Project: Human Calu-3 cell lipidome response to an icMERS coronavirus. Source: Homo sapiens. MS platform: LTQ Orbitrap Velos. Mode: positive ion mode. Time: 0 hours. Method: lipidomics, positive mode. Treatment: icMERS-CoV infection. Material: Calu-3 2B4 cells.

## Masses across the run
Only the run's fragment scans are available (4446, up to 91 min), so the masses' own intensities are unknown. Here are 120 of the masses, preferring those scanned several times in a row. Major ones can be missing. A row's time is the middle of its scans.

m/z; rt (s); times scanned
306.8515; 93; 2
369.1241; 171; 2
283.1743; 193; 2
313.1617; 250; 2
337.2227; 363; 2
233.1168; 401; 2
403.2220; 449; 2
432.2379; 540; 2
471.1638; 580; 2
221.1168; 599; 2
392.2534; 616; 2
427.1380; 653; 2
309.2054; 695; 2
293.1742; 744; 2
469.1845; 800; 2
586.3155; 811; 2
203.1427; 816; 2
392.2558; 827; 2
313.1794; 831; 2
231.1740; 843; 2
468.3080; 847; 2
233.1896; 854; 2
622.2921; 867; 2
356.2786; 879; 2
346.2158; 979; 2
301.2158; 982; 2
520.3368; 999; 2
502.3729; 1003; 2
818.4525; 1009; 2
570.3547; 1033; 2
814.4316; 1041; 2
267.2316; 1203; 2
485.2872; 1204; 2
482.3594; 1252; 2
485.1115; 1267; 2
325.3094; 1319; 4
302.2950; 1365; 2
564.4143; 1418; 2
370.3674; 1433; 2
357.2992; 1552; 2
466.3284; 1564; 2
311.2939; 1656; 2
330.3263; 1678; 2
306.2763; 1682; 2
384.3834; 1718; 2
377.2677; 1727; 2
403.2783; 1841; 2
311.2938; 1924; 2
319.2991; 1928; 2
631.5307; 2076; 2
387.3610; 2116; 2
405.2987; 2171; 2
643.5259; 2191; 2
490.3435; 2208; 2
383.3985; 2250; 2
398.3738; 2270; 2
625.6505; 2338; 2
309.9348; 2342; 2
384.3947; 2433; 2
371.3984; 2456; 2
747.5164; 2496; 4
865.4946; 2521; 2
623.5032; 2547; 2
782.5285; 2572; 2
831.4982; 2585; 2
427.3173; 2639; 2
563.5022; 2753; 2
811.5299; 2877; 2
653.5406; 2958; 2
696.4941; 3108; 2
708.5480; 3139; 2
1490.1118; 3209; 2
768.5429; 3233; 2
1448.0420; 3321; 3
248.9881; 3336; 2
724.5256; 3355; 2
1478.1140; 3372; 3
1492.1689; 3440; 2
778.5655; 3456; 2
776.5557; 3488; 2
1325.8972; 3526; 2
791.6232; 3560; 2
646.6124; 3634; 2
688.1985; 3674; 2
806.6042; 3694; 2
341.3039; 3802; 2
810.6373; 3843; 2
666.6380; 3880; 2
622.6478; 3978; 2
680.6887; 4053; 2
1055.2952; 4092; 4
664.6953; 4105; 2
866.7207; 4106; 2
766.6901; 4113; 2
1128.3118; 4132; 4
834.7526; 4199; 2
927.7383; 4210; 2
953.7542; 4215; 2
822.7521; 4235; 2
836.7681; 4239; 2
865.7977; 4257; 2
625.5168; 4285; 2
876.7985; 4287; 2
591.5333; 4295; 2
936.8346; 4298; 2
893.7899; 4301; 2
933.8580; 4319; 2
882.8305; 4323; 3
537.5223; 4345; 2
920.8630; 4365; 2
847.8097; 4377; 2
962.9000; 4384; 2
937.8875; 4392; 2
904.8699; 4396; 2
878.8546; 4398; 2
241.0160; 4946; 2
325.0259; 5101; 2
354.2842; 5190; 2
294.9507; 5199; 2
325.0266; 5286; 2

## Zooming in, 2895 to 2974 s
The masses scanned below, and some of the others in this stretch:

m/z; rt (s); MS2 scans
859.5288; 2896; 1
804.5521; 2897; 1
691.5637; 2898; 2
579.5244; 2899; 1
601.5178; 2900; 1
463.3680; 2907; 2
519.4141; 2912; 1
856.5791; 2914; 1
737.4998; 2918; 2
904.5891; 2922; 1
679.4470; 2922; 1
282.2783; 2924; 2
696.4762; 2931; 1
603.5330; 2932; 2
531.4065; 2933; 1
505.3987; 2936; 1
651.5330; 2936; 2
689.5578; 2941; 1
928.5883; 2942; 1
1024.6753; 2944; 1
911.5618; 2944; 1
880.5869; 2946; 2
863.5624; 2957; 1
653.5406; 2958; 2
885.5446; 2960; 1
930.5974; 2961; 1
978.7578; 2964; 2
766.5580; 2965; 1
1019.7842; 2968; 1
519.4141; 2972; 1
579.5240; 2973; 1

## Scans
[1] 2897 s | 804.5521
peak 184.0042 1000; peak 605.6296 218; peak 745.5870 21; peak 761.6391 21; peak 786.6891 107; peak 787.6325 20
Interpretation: Tentative composition C46H79NO8P+.

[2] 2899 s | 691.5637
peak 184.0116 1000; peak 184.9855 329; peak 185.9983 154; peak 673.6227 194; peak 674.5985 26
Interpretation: Likely inorganic or metal-containing ion. A better scan would help confirm this.

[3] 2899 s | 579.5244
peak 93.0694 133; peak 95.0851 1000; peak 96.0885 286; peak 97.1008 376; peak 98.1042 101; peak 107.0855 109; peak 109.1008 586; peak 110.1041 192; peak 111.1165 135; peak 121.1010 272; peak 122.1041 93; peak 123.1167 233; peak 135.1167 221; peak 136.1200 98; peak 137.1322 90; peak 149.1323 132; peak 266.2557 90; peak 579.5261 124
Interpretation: Fragments with one fitting formula: 149.1323 C11H17+, 137.1322 C10H17+, 135.1167 C10H15+, 123.1167 C9H15+, 121.1010 C9H13+, 111.1165 C8H15+, 109.1008 C8H13+, 107.0855 C8H11+, 97.1008 C7H13+, 95.0851 C7H11+, 93.0694 C7H9+. Formula candidates: C39H67N2O+, score 0.11.

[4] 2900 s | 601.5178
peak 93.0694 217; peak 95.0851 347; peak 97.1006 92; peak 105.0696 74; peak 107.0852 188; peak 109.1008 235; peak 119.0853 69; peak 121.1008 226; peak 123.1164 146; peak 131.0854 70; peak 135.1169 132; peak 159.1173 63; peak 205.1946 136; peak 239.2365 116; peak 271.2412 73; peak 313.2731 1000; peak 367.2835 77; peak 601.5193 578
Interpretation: Tentative composition C39H69O4+.
Assigned peaks:
  601.5193 precursor
  367.2835 C22H39O4+
  313.2731 C19H37O3+
  271.2412 C20H31+
  239.2365 C16H31O+
  205.1946 C15H25+
  159.1173 C12H15+
  135.1169 C10H15+
  131.0854 C10H11+
  123.1164 C9H15+
  121.1008 C9H13+
  119.0853 C9H11+
  109.1008 C8H13+
  107.0852 C8H11+
  105.0696 C8H9+
  97.1006 C7H13+
  95.0851 C7H11+
  93.0694 C7H9+

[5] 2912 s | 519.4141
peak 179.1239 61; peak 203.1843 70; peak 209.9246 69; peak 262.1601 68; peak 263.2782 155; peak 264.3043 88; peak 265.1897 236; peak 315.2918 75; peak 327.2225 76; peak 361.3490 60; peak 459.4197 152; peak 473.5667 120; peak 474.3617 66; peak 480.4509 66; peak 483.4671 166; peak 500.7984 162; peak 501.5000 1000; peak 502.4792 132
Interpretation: Tentative composition C31H55N2O4+. A better scan would help confirm this. Some main peaks are unassigned, so the spectrum may be mixed.

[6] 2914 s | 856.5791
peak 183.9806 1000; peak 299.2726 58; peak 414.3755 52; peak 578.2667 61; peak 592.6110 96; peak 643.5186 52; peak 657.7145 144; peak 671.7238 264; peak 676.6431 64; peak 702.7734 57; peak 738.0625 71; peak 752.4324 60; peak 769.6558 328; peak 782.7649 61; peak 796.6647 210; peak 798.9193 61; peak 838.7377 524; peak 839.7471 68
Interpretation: Tentative composition C43H85NO13P+. The selected precursor is its M+2 isotope peak.

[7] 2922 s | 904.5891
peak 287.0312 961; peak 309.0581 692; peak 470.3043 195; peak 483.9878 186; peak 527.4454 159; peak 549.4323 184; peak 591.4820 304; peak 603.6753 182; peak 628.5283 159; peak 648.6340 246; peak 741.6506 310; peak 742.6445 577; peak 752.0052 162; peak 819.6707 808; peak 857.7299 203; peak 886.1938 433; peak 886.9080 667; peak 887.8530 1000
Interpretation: Tentative composition C47H87NO13P+.

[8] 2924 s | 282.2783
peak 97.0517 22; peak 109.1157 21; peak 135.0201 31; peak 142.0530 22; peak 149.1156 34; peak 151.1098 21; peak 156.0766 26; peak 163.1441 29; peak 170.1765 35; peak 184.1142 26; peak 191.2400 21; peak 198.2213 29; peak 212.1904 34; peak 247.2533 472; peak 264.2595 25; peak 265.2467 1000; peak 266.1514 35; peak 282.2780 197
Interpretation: The ion is C18H36NO+. A better scan would help confirm this. Some main peaks are unassigned, so the spectrum may be mixed.

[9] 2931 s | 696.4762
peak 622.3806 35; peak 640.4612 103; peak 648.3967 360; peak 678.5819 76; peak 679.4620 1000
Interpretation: Tentative composition C42H67NO5P+. A better scan would help confirm this. Some main peaks are unassigned, so the spectrum may be mixed.

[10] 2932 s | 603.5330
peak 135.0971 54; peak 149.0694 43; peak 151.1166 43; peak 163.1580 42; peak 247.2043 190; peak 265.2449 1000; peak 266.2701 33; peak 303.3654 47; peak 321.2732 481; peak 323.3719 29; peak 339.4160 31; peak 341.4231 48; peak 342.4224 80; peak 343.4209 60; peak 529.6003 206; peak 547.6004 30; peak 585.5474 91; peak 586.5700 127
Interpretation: Tentative composition C39H71O4+.

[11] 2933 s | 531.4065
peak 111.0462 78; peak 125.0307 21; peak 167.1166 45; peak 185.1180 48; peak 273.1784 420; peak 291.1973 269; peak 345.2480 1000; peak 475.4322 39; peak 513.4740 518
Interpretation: Tentative composition C30H59O5S+. A better scan would help confirm this.

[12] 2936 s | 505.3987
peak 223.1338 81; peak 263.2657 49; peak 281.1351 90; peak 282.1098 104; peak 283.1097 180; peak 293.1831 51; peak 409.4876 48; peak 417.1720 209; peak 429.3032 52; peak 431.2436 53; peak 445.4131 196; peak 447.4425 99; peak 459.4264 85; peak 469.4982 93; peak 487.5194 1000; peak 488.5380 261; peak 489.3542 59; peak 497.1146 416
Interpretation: Likely siloxane background ion. A better scan would help confirm this.

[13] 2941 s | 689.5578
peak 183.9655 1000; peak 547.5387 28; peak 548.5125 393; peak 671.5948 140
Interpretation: Tentative composition C38H78N2O6P+. A better scan would help confirm this.

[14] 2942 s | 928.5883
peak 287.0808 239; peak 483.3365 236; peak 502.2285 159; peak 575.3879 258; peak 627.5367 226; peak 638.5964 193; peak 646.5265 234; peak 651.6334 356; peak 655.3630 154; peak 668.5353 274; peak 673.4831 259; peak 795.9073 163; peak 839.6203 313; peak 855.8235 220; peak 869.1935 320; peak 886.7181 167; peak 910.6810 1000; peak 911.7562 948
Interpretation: Tentative composition C49H87NO13P+. A better scan would help confirm this.

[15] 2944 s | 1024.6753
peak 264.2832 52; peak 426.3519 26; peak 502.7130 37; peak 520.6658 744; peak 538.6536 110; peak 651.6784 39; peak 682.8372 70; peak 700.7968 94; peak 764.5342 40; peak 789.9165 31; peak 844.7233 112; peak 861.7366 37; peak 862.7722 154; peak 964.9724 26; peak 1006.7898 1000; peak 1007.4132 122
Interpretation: Tentative composition C52H98NO18+. A better scan would help confirm this. Some main peaks are unassigned, so the spectrum may be mixed.

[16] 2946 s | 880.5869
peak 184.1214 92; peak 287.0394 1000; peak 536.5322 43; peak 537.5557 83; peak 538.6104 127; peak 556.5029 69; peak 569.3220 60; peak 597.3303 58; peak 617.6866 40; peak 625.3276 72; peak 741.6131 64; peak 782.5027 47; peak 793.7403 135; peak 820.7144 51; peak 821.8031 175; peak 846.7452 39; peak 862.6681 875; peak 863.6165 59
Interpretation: Tentative composition C45H87NO13P+. Another ion of the same compound would help confirm this.

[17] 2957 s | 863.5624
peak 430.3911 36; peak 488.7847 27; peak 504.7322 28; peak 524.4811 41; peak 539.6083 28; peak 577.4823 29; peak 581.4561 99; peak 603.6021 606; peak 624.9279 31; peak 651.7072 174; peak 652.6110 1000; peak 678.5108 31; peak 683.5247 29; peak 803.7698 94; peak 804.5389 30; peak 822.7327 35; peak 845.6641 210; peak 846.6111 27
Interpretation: Tentative composition C45H84O13P+. A better scan would help confirm this. Some main peaks are unassigned, so the spectrum may be mixed.

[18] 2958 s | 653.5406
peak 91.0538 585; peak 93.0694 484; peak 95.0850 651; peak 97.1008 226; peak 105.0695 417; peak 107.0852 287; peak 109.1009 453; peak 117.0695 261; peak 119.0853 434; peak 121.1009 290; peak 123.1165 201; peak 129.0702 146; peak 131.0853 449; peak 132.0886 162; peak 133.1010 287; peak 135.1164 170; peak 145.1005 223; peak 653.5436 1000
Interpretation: Fragments with one fitting formula: 145.1005 C11H13+, 135.1164 C10H15+, 133.1010 C10H13+, 131.0853 C10H11+, 129.0702 C10H9+, 123.1165 C9H15+, 121.1009 C9H13+, 119.0853 C9H11+, 117.0695 C9H9+, 109.1009 C8H13+, 107.0852 C8H11+, 105.0695 C8H9+, 97.1008 C7H13+, 95.0850 C7H11+, 93.0694 C7H9+, 91.0538 C7H7+.

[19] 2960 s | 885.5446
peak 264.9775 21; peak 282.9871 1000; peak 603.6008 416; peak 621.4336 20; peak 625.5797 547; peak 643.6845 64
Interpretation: Tentative composition C45H83NaO13P+. A better scan would help confirm this.

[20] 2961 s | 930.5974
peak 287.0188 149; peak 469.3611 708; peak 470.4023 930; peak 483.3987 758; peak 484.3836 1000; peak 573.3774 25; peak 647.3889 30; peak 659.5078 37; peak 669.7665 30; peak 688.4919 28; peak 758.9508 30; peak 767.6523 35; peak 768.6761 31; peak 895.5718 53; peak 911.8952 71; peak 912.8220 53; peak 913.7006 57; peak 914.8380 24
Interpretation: Tentatively the lipid PI 40:6 (C49H83O13P, [M+NH4]+). The selected precursor is its M+2 isotope peak.

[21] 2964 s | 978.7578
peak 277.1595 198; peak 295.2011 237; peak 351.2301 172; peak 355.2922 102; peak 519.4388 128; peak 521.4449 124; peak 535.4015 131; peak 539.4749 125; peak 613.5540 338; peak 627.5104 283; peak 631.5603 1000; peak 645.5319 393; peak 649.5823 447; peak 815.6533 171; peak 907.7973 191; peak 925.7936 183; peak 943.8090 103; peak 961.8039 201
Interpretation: Tentative composition C57H104NO11+. A better scan would help confirm this.

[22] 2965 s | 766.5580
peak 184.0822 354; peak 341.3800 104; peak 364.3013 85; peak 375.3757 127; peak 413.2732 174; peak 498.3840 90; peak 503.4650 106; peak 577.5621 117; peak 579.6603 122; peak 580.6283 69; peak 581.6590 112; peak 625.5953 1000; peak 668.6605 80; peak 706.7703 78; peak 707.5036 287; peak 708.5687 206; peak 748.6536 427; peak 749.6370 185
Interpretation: Tentative composition C40H81NO10P+.

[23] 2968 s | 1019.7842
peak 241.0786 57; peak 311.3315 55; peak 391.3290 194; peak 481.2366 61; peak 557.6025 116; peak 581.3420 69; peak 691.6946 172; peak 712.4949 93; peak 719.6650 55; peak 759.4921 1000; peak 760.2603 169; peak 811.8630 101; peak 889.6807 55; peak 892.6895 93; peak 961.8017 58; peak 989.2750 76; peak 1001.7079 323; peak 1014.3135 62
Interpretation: Tentative composition C59H107N2O11+. Another ion of the same compound would help confirm this. Some main peaks are unassigned, so the spectrum may be mixed.

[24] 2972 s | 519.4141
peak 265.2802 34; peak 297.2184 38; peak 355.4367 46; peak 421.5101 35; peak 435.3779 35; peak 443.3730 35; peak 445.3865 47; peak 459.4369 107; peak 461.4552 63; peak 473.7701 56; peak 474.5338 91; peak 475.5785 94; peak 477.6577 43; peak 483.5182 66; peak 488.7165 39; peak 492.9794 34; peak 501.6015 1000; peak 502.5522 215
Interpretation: Tentative composition C31H55N2O4+. A better scan would help confirm this. Some main peaks are unassigned, so the spectrum may be mixed.

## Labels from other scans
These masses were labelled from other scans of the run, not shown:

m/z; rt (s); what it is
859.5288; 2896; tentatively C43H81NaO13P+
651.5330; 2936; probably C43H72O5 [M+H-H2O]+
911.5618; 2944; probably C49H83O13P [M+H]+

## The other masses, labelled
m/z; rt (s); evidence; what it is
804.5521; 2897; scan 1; tentatively C46H79NO8P+
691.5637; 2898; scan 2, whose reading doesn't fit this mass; unknown
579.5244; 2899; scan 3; unknown
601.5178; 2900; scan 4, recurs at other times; tentatively C39H69O4+ (perhaps background, or a peak's tail)
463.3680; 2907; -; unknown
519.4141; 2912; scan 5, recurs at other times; tentatively C31H55N2O4+ (the spectrum may be mixed) (perhaps background, or a peak's tail)
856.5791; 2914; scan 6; perhaps an isotope peak of C43H85NO13P+
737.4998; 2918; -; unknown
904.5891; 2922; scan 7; tentatively C47H87NO13P+
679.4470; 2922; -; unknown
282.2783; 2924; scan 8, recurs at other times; probably C18H36NO+ (the spectrum may be mixed) (perhaps background, or a peak's tail)
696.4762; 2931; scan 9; tentatively C42H67NO5P+ (the spectrum may be mixed)
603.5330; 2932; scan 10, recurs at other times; tentatively C39H71O4+ (perhaps background, or a peak's tail)
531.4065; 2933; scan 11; tentatively C30H59O5S+
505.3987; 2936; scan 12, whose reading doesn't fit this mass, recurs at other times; unknown (perhaps background, or a peak's tail)
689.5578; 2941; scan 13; tentatively C38H78N2O6P+
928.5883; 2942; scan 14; tentatively C49H87NO13P+
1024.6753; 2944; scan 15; tentatively C52H98NO18+ (the spectrum may be mixed)
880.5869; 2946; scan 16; tentatively C45H87NO13P+
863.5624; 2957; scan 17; tentatively C45H84O13P+ (the spectrum may be mixed)
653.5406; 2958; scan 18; unknown
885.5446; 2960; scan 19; tentatively C45H83NaO13P+
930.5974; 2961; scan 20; perhaps an isotope peak of C49H87NO13P+
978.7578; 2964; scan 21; tentatively C57H104NO11+
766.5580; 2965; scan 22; tentatively C40H81NO10P+
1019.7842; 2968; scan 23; tentatively C59H107N2O11+ (the spectrum may be mixed)
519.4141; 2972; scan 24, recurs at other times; tentatively C31H55N2O4+ (the spectrum may be mixed) (perhaps background, or a peak's tail)
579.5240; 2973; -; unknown